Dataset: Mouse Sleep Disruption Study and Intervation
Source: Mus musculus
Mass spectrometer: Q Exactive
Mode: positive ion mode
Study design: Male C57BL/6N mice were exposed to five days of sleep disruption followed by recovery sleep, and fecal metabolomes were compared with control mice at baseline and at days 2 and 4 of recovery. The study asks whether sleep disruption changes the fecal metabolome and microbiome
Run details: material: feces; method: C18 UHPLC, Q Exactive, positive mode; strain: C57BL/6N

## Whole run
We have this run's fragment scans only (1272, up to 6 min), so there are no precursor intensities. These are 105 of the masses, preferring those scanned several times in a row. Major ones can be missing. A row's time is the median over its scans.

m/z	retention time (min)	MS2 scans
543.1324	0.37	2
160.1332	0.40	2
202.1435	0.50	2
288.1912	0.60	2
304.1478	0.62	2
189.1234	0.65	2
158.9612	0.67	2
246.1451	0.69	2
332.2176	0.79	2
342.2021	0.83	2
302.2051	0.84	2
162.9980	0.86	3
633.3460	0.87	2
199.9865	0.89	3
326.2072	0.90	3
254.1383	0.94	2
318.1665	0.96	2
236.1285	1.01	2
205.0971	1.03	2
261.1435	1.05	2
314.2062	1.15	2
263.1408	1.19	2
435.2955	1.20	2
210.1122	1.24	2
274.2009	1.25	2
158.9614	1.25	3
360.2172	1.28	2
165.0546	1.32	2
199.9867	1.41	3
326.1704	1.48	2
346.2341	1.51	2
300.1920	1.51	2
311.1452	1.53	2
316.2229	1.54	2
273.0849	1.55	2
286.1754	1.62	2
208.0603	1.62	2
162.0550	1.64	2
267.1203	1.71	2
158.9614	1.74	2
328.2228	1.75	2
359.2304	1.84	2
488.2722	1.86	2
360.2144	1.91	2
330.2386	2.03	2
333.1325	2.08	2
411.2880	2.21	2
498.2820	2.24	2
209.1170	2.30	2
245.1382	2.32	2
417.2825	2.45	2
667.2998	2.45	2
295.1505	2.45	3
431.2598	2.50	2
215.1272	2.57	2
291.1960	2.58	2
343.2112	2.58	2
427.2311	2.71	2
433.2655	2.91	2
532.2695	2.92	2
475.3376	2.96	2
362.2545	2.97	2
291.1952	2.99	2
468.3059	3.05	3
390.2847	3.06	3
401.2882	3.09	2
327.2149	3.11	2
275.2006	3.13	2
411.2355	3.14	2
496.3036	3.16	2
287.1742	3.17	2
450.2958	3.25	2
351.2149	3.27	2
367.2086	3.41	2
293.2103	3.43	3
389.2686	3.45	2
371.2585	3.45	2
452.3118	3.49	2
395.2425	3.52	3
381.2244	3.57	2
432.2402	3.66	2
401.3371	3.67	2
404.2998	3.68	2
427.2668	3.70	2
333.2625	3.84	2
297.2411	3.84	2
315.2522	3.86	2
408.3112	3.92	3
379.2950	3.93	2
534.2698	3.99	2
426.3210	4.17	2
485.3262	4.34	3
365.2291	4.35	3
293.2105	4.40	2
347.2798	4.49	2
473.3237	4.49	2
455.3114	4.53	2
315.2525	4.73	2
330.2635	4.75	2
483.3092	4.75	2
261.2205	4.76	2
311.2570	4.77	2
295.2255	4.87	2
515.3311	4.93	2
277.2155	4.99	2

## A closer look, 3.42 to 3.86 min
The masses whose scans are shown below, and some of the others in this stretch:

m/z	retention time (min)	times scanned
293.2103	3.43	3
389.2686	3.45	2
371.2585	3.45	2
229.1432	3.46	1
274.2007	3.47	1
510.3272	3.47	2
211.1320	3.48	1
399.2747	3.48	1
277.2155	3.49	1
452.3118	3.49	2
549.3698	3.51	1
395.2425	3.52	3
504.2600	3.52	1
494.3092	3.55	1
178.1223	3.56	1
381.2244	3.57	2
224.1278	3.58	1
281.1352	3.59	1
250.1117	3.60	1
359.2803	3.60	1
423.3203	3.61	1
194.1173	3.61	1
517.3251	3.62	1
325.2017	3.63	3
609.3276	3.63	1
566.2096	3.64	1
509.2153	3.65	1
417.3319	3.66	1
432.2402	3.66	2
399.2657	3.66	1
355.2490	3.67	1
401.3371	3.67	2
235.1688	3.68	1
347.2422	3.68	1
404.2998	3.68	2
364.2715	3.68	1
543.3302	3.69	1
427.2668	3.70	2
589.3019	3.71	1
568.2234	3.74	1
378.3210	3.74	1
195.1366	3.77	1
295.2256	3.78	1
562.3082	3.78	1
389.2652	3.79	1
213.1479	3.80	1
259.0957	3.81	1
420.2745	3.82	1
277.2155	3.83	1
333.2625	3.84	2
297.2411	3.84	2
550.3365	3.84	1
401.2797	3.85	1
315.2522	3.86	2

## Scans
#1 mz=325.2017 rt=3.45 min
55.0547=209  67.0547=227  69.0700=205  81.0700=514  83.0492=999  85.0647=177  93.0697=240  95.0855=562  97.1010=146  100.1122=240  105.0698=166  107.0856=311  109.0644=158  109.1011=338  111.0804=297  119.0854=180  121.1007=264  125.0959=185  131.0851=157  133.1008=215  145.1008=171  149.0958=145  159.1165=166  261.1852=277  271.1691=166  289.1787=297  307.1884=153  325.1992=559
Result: The ion is C18H29O5+. (p = 1.00).
Fragment ions: m/z 325.1992 C18H29O5+ precursor | m/z 307.1884 C18H27O4+ loss of H2O | m/z 289.1787 C18H25O3+ loss of 2 H2O | m/z 271.1691 C18H23O2+ loss of 3 H2O | m/z 261.1852 C17H25O2+ loss of CH2O2 + H2O | m/z 159.1165 C12H15+ | m/z 149.0958 C10H13O+ | m/z 145.1008 C11H13+ | m/z 133.1008 C10H13+ | m/z 131.0851 C10H11+ | m/z 125.0959 C8H13O+ | m/z 119.0854 C9H11+ | m/z 111.0804 C7H11O+ | m/z 109.1011 C8H13+ | m/z 109.0644 C7H9O+ | m/z 107.0856 C8H11+ | m/z 105.0698 C8H9+ | m/z 97.1010 C7H13+ | m/z 95.0855 C7H11+ | m/z 93.0697 C7H9+ | m/z 85.0647 C5H9O+ | m/z 83.0492 C5H7O+ | m/z 81.0700 C6H9+ | m/z 69.0700 C5H9+ | m/z 67.0547 C5H7+ | m/z 55.0547 C4H7+

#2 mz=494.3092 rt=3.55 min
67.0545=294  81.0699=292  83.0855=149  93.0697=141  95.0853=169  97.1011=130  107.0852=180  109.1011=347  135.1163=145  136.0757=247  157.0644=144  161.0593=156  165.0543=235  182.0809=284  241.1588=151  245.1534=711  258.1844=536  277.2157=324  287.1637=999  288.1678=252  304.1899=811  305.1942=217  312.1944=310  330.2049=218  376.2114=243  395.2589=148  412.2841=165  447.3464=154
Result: Likely formula C27H43NO7 ([M+H]+, ion C27H44NO7+). (p = 0.87).
Fragment ions: m/z 412.2841 C26H38NO3+ | m/z 395.2589 C26H35O3+ | m/z 376.2114 C21H30NO5+ | m/z 330.2049 C20H28NO3+ | m/z 312.1944 C17H28O5+• | m/z 304.1899 C18H26NO3+ | m/z 287.1637 C18H23O3+ | m/z 277.2157 C18H29O2+ | m/z 258.1844 C17H24NO+ | m/z 245.1534 C16H21O2+ | m/z 241.1588 C17H21O+ | m/z 182.0809 C9H12NO3+ | m/z 165.0543 C9H9O3+ | m/z 161.0593 C10H9O2+ | m/z 157.0644 C11H9O+ | m/z 136.0757 C8H10NO+ | m/z 135.1163 C10H15+ | m/z 109.1011 C8H13+ | m/z 107.0852 C8H11+ | m/z 97.1011 C7H13+ | m/z 95.0853 C7H11+ | m/z 93.0697 C7H9+ | m/z 83.0855 C6H11+ | m/z 81.0699 C6H9+ | m/z 67.0545 C5H7+

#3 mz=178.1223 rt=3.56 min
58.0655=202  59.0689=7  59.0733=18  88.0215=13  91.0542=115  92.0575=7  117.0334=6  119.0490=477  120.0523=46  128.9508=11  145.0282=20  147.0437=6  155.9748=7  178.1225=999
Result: The ion is C11H16NO+. (p = 1.00). Likely class: Benzene and substituted derivatives.
Candidates for C11H16NO [M]+, with the chance of each: (3-formylphenyl)methyl-trimethylazanium, C[N+](C)(C)Cc1cccc(C=O)c1, p=34% | (2-formylphenyl)methyl-trimethylazanium, C[N+](C)(C)Cc1ccccc1C=O, p=27% | trimethyl(phenacyl)azanium, C[N+](C)(C)CC(=O)c1ccccc1, p=16% | (4-formylphenyl)methyl-trimethylazanium, C[N+](C)(C)Cc1ccc(C=O)cc1, p=4% | none of these, p=19%
Fragment ions: m/z 178.1225 C11H16NO+ precursor | m/z 119.0490 C8H7O+ loss of C3H9N | m/z 91.0542 C7H7+ loss of C4H9NO | m/z 58.0655 C3H8N+

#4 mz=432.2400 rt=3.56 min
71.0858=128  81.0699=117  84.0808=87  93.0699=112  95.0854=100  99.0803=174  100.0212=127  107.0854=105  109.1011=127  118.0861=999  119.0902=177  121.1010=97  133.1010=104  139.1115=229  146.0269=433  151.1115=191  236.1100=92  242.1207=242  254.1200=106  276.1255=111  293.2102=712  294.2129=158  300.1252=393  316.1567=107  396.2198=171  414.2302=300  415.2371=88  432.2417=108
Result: Tentative composition C21H38NO6S+. A better scan would help confirm this. (p = 0.71).
Fragment ions: m/z 432.2417 C21H38NO6S+ precursor | m/z 414.2302 C21H36NO5S+ loss of H2O | m/z 396.2198 C21H34NO4S+ loss of 2 H2O | m/z 316.1567 C15H26NO4S+ | m/z 300.1252 C14H22NO4S+ | m/z 293.2102 C18H29O3+ | m/z 276.1255 C12H22NO4S+ | m/z 254.1200 C13H20NO2S+ | m/z 242.1207 C12H20NO2S+ | m/z 236.1100 C13H18NOS+ | m/z 151.1115 C10H15O+ | m/z 146.0269 C5H8NO2S+ | m/z 139.1115 C9H15O+ | m/z 133.1010 C10H13+ | m/z 118.0861 C5H12NO2+ | m/z 109.1011 C8H13+ | m/z 107.0854 C8H11+ | m/z 100.0212 C4H6NS+ | m/z 99.0803 C6H11O+ | m/z 95.0854 C7H11+ | m/z 93.0699 C7H9+ | m/z 84.0808 C5H10N+ | m/z 81.0699 C6H9+ | m/z 71.0858 C5H11+

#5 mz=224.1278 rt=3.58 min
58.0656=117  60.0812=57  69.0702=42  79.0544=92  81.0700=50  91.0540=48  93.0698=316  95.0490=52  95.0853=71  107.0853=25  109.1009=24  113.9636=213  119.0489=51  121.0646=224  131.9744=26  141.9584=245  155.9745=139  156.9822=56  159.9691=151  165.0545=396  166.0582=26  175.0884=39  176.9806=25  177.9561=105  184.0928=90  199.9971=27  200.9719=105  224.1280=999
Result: The ion is C12H18NO3+. (p = 1.00).
Fragment ions: m/z 224.1280 C12H18NO3+ precursor | m/z 165.0545 C9H9O3+ loss of C3H9N | m/z 121.0646 C8H9O+ | m/z 119.0489 C8H7O+ | m/z 109.1009 C8H13+ | m/z 107.0853 C8H11+ | m/z 95.0853 C7H11+ | m/z 95.0490 C6H7O+ | m/z 93.0698 C7H9+ | m/z 91.0540 C7H7+ | m/z 81.0700 C6H9+ | m/z 79.0544 C6H7+ | m/z 69.0702 C5H9+ | m/z 60.0812 C3H10N+ | m/z 58.0656 C3H8N+

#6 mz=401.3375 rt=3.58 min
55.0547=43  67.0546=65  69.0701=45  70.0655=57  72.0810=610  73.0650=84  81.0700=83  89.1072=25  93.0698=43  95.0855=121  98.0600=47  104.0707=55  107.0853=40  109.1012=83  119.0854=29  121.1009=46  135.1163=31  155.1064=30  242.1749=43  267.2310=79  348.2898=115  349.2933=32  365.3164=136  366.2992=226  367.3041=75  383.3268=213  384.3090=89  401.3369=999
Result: Likely formula C22H44N2O4 ([M+H]+, ion C22H45N2O4+). (p = 0.97).
Fragment ions: m/z 401.3369 C22H45N2O4+ precursor | m/z 384.3090 C22H42NO4+ loss of NH3 | m/z 383.3268 C22H43N2O3+ loss of H2O | m/z 366.2992 C22H40NO3+ loss of H2O + NH3 | m/z 365.3164 C22H41N2O2+ loss of 2 H2O | m/z 348.2898 C22H38NO2+ loss of 2 H2O + NH3 | m/z 267.2310 C17H31O2+ | m/z 242.1749 C13H24NO3+ | m/z 155.1064 C9H15O2+ | m/z 135.1163 C10H15+ | m/z 119.0854 C9H11+ | m/z 109.1012 C8H13+ | m/z 107.0853 C8H11+ | m/z 104.0707 C4H10NO2+ | m/z 98.0600 C5H8NO+ | m/z 95.0855 C7H11+ | m/z 93.0698 C7H9+ | m/z 89.1072 C4H13N2+ | m/z 81.0700 C6H9+ | m/z 73.0650 C4H9O+ | m/z 72.0810 C4H10N+ | m/z 70.0655 C4H8N+ | m/z 69.0701 C5H9+ | m/z 67.0546 C5H7+ | m/z 55.0547 C4H7+

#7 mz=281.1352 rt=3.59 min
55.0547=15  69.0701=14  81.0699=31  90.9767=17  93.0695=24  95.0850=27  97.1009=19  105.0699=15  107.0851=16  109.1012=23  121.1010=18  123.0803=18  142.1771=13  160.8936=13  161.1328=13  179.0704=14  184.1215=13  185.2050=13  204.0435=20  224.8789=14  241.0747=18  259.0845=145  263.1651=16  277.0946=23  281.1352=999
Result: Small ions: 109.1012 C8H13+, 107.0851 C8H11+, 105.0699 C8H9+, 97.1009 C7H13+, 95.0850 C7H11+, 93.0695 C7H9+, 81.0699 C6H9+, 69.0701 C5H9+, 55.0547 C4H7+. No formula scored well. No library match.

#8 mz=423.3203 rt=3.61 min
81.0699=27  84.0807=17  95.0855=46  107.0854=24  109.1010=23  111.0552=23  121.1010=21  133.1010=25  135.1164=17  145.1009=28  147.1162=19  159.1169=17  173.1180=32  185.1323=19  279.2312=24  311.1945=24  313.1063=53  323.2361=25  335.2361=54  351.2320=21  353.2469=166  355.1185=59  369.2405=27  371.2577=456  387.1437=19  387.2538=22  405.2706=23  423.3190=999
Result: Appears at about the same time as scan 6, and together they fit one molecule, C22H44N2O4, as [M+H]+ there and [M+Na]+ here. Going by this scan only: Tentative composition C24H43N2O4+. Another ion of the same compound would help confirm this.

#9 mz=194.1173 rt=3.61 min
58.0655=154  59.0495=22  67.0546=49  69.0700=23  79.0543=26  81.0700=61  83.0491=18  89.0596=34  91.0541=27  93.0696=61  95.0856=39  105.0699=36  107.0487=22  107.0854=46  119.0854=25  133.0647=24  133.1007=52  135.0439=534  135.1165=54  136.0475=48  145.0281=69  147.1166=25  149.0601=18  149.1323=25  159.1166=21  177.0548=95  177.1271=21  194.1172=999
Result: The ion is C11H16NO2+. (p = 1.00).
Candidates for C11H16NO2 [M]+, with the chance of each: (4-carboxyphenyl)methyl-trimethylazanium, C[N+](C)(C)Cc1ccc(C(=O)O)cc1, p=15% | none of these, p=85%
Fragment ions: m/z 194.1172 C11H16NO2+ precursor | m/z 135.1165 C10H15+ loss of CHNO2 | m/z 135.0439 C8H7O2+ loss of C3H9N | m/z 133.1007 C10H13+ loss of CH3NO2 | m/z 133.0647 C9H9O+ loss of C2H7NO | m/z 119.0854 C9H11+ loss of C2H5NO2 | m/z 107.0854 C8H11+ loss of C3H5NO2 | m/z 107.0487 C7H7O+ loss of C4H9NO | m/z 105.0699 C8H9+ loss of C3H7NO2 | m/z 95.0856 C7H11+ loss of C4H5NO2 | m/z 93.0696 C7H9+ | m/z 91.0541 C7H7+ | m/z 81.0700 C6H9+ | m/z 79.0543 C6H7+ | m/z 69.0700 C5H9+ | m/z 67.0546 C5H7+ | m/z 59.0495 C3H7O+ | m/z 58.0655 C3H8N+

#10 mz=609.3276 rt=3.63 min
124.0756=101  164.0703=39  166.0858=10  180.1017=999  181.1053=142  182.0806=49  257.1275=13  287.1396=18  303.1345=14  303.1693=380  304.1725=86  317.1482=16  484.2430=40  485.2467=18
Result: Likely formula C33H44N4O7 ([M+H]+, ion C33H45N4O7+). (p = 0.87).
Fragment ions: m/z 484.2430 C26H34N3O6+ | m/z 303.1693 C17H23N2O3+ | m/z 182.0806 C9H12NO3+ | m/z 180.1017 C10H14NO2+ | m/z 124.0756 C7H10NO+

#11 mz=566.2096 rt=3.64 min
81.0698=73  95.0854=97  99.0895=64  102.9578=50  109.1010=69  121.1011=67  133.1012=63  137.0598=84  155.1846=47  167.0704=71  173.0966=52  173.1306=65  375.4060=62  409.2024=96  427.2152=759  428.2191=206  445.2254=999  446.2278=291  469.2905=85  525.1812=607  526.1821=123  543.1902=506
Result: Small ions: 133.1012 C10H13+, 109.1010 C8H13+, 95.0854 C7H11+, 81.0698 C6H9+. No formula scored well. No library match.

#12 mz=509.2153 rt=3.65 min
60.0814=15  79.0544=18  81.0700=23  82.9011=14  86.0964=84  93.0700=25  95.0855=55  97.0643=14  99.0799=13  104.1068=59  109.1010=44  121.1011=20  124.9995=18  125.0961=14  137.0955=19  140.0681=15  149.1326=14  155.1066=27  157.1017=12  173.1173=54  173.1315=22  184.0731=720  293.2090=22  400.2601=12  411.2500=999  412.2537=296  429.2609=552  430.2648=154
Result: Losses from the precursor: SO3 to 429.2609. Small ions: 104.1068 C5H14NO+, 95.0855 C7H11+, 86.0964 C5H12N+. No formula scored well. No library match.

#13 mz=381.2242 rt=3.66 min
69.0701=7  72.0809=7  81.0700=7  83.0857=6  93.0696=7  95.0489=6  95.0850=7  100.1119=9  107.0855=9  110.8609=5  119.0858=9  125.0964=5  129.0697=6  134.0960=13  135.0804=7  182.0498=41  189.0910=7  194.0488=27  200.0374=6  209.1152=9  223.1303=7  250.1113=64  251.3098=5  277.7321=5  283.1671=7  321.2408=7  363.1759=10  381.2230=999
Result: Tentative composition C19H34NaO6+. Another ion of the same compound would help confirm this.

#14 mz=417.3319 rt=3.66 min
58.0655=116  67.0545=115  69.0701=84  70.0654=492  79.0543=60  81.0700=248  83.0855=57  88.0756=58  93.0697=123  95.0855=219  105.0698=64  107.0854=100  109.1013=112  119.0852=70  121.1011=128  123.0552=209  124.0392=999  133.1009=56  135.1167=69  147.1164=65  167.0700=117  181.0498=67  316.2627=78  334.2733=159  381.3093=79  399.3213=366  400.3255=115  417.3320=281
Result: Losses from the precursor: H2O to 399.3213. Small ions: 147.1164 C11H15+, 135.1167 C10H15+, 133.1009 C10H13+, 119.0852 C9H11+, 109.1013 C8H13+, 107.0854 C8H11+, 105.0698 C8H9+, 95.0855 C7H11+, 93.0697 C7H9+, 88.0756 C4H10NO+, 83.0855 C6H11+, 81.0700 C6H9+, 79.0543 C6H7+, 70.0654 C4H8N+, 69.0701 C5H9+, 67.0545 C5H7+, 58.0655 C3H8N+. No formula scored well. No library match.

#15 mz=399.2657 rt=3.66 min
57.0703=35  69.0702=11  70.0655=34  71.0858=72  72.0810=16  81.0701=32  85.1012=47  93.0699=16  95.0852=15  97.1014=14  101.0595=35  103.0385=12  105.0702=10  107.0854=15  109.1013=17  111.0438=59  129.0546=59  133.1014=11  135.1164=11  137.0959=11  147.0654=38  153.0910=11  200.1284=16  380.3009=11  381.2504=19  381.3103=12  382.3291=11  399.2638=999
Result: Small ions: 135.1164 C10H15+, 133.1014 C10H13+, 109.1013 C8H13+, 107.0854 C8H11+, 105.0702 C8H9+, 103.0385 C4H7O3+, 97.1014 C7H13+, 95.0852 C7H11+, 93.0699 C7H9+, 85.1012 C6H13+, 81.0701 C6H9+, 72.0810 C4H10N+, 71.0858 C5H11+, 70.0655 C4H8N+, 69.0702 C5H9+, 57.0703 C4H9+. No formula scored well. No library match.

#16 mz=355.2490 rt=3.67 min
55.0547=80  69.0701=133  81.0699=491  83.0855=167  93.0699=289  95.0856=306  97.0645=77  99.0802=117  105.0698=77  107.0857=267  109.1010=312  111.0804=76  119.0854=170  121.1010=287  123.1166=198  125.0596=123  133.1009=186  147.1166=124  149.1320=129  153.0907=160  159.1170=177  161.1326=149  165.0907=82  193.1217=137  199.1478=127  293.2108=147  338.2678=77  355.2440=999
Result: Small ions: 161.1326 C12H17+, 149.1320 C11H17+, 147.1166 C11H15+, 133.1009 C10H13+, 123.1166 C9H15+, 119.0854 C9H11+, 109.1010 C8H13+, 107.0857 C8H11+, 105.0698 C8H9+, 95.0856 C7H11+, 93.0699 C7H9+, 83.0855 C6H11+, 81.0699 C6H9+, 69.0701 C5H9+, 55.0547 C4H7+. No formula scored well. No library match.

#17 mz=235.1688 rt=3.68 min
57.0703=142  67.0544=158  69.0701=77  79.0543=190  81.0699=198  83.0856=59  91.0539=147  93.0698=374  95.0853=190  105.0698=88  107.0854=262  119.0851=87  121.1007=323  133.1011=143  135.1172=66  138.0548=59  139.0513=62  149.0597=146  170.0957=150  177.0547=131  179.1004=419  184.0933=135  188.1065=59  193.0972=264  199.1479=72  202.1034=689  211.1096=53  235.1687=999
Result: The ion is C15H23O2+. (p = 0.99).
Fragment ions: m/z 235.1687 C15H23O2+ precursor | m/z 199.1479 C15H19+ loss of 2 H2O | m/z 149.0597 C9H9O2+ loss of C6H14 | m/z 135.1172 C10H15+ | m/z 133.1011 C10H13+ | m/z 119.0851 C9H11+ | m/z 107.0854 C8H11+ | m/z 105.0698 C8H9+ | m/z 95.0853 C7H11+ | m/z 93.0698 C7H9+ | m/z 91.0539 C7H7+ | m/z 83.0856 C6H11+ | m/z 81.0699 C6H9+ | m/z 79.0543 C6H7+ | m/z 69.0701 C5H9+ | m/z 67.0544 C5H7+ | m/z 57.0703 C4H9+

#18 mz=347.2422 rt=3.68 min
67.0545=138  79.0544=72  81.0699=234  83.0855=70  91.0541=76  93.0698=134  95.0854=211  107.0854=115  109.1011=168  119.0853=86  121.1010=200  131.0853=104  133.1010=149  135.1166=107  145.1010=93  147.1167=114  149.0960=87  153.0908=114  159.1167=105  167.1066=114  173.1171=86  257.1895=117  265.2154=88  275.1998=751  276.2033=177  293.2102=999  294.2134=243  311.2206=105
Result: Likely formula C18H34O6 ([M+H]+, ion C18H35O6+). (p = 1.00). Likely class: Fatty Acyls.
Fragment ions: m/z 311.2206 C18H31O4+ loss of 2 H2O | m/z 293.2102 C18H29O3+ loss of 3 H2O | m/z 275.1998 C18H27O2+ | m/z 265.2154 C17H29O2+ | m/z 257.1895 C18H25O+ | m/z 173.1171 C9H17O3+ | m/z 167.1066 C10H15O2+ | m/z 159.1167 C12H15+ | m/z 153.0908 C9H13O2+ | m/z 149.0960 C10H13O+ | m/z 147.1167 C11H15+ | m/z 145.1010 C11H13+ | m/z 135.1166 C10H15+ | m/z 133.1010 C10H13+ | m/z 131.0853 C10H11+ | m/z 119.0853 C9H11+ | m/z 109.1011 C8H13+ | m/z 107.0854 C8H11+ | m/z 95.0854 C7H11+ | m/z 93.0698 C7H9+ | m/z 91.0541 C7H7+ | m/z 83.0855 C6H11+ | m/z 81.0699 C6H9+ | m/z 79.0544 C6H7+ | m/z 67.0545 C5H7+

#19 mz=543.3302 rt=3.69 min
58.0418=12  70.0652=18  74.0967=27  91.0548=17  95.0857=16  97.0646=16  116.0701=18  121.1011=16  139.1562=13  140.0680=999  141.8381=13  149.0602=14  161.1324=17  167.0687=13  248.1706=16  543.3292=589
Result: The ion is C30H48NaO7+. Another ion of the same compound would help confirm this. Some main peaks are unassigned, so the spectrum may be mixed.

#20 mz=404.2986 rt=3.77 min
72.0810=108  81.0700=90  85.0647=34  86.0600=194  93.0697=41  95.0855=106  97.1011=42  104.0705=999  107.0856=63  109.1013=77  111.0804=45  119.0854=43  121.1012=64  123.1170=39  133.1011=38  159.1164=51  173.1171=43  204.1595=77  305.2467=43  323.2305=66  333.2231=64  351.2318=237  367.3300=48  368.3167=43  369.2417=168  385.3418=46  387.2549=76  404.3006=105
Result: Tentative composition C21H42NO6+. A better scan would help confirm this. (p = 0.72).
Fragment ions: m/z 404.3006 C21H42NO6+ precursor | m/z 305.2467 C20H33O2+ | m/z 204.1595 C10H22NO3+ | m/z 173.1171 C9H17O3+ | m/z 159.1164 C12H15+ | m/z 119.0854 C9H11+ | m/z 111.0804 C7H11O+ | m/z 109.1013 C8H13+ | m/z 107.0856 C8H11+ | m/z 104.0705 C4H10NO2+ | m/z 97.1011 C7H13+ | m/z 95.0855 C7H11+ | m/z 93.0697 C7H9+ | m/z 86.0600 C4H8NO+ | m/z 81.0700 C6H9+ | m/z 72.0810 C4H10N+

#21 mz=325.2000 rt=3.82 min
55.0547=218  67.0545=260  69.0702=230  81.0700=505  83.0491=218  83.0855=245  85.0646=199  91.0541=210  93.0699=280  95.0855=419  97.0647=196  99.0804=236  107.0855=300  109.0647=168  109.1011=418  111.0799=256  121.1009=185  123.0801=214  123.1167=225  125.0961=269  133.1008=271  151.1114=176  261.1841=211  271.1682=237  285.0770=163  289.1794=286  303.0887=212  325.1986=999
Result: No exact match. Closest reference: FA 18:2;O3 ([M+H-H2O]+ 311.2217), shifted by +13.9793 (+O -H2). Ion formula C18H29O5+. The scaffold is a hypothesis.
Fragment ions: m/z 325.1986 C18H29O5+ precursor | m/z 289.1794 C18H25O3+ loss of 2 H2O | m/z 271.1682 C18H23O2+ loss of 3 H2O | m/z 151.1114 C10H15O+ | m/z 133.1008 C10H13+ | m/z 125.0961 C8H13O+ | m/z 123.1167 C9H15+ | m/z 123.0801 C8H11O+ | m/z 111.0799 C7H11O+ | m/z 109.1011 C8H13+ | m/z 109.0647 C7H9O+ | m/z 107.0855 C8H11+ | m/z 97.0647 C6H9O+ | m/z 95.0855 C7H11+ | m/z 93.0699 C7H9+ | m/z 91.0541 C7H7+ | m/z 83.0855 C6H11+ | m/z 83.0491 C5H7O+ | m/z 81.0700 C6H9+ | m/z 69.0702 C5H9+ | m/z 67.0545 C5H7+ | m/z 55.0547 C4H7+

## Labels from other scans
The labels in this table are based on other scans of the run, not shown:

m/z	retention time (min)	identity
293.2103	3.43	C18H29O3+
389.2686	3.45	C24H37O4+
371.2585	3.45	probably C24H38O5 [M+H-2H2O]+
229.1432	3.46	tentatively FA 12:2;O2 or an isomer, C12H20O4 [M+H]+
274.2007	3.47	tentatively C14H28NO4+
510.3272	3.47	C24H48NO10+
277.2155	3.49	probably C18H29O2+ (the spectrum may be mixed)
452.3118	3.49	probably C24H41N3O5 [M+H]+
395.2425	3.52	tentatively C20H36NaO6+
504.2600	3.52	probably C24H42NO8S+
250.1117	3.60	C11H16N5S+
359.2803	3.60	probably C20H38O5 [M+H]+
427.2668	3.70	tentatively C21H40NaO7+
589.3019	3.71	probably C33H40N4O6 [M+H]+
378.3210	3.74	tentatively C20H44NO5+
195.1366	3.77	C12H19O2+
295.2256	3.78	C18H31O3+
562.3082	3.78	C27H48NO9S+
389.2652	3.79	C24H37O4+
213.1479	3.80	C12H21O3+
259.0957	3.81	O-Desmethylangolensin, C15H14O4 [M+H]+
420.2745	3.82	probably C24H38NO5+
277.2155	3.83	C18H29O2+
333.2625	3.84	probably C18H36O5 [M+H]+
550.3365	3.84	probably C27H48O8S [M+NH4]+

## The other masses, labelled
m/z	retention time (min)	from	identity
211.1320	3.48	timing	probably [M+H-H2O]+ of the molecule that gives 229.1432 (tentatively FA 12:2;O2 or an isomer)
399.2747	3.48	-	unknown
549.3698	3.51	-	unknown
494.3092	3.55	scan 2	probably C27H43NO7 [M+H]+
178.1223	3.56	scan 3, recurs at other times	C11H16NO+ (perhaps background, or a peak's tail)
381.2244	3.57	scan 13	tentatively C19H34NaO6+
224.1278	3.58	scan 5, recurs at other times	C12H18NO3+ (perhaps background, or a peak's tail)
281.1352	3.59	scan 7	unknown
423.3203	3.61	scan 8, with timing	tentatively C24H43N2O4+, though it may just be [M+Na]+ of the molecule that gives 401.3371 (C22H44N2O4)
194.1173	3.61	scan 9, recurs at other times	C11H16NO2+ (perhaps background, or a peak's tail)
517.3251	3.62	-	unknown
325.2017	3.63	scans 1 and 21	C18H29O5+
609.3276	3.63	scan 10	probably C33H44N4O7 [M+H]+
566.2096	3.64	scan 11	unknown
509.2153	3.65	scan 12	unknown
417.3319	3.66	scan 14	unknown
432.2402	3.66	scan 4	tentatively C21H38NO6S+
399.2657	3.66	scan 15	unknown
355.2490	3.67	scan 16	unknown
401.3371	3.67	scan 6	probably C22H44N2O4 [M+H]+
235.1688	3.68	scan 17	C15H23O2+
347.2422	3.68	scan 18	probably C18H34O6 [M+H]+
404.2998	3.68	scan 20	tentatively C21H42NO6+
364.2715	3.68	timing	probably [M+NH4]+ of the molecule that gives 347.2422 (C18H34O6)
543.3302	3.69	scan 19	probably C30H48NaO7+ (the spectrum may be mixed)
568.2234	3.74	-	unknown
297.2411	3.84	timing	probably [M+H-2H2O]+ of the molecule that gives 333.2625 (C18H36O5)
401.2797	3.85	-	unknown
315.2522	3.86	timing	probably [M+H-H2O]+ of the molecule that gives 333.2625 (C18H36O5)

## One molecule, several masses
- At 3.46 min, 2 masses probably come from one molecule, tentatively FA 12:2;O2 or an isomer (C12H20O4): 229.1432 [M+H]+ and 211.1320 [M+H-H2O]+.
- At 3.68 min, 2 masses probably come from one molecule, C18H34O6: 347.2422 [M+H]+ and 364.2715 [M+NH4]+.
- At 3.84 min, 3 masses probably come from one molecule, C18H36O5: 333.2625 [M+H]+, 315.2522 [M+H-H2O]+ and 297.2411 [M+H-2H2O]+.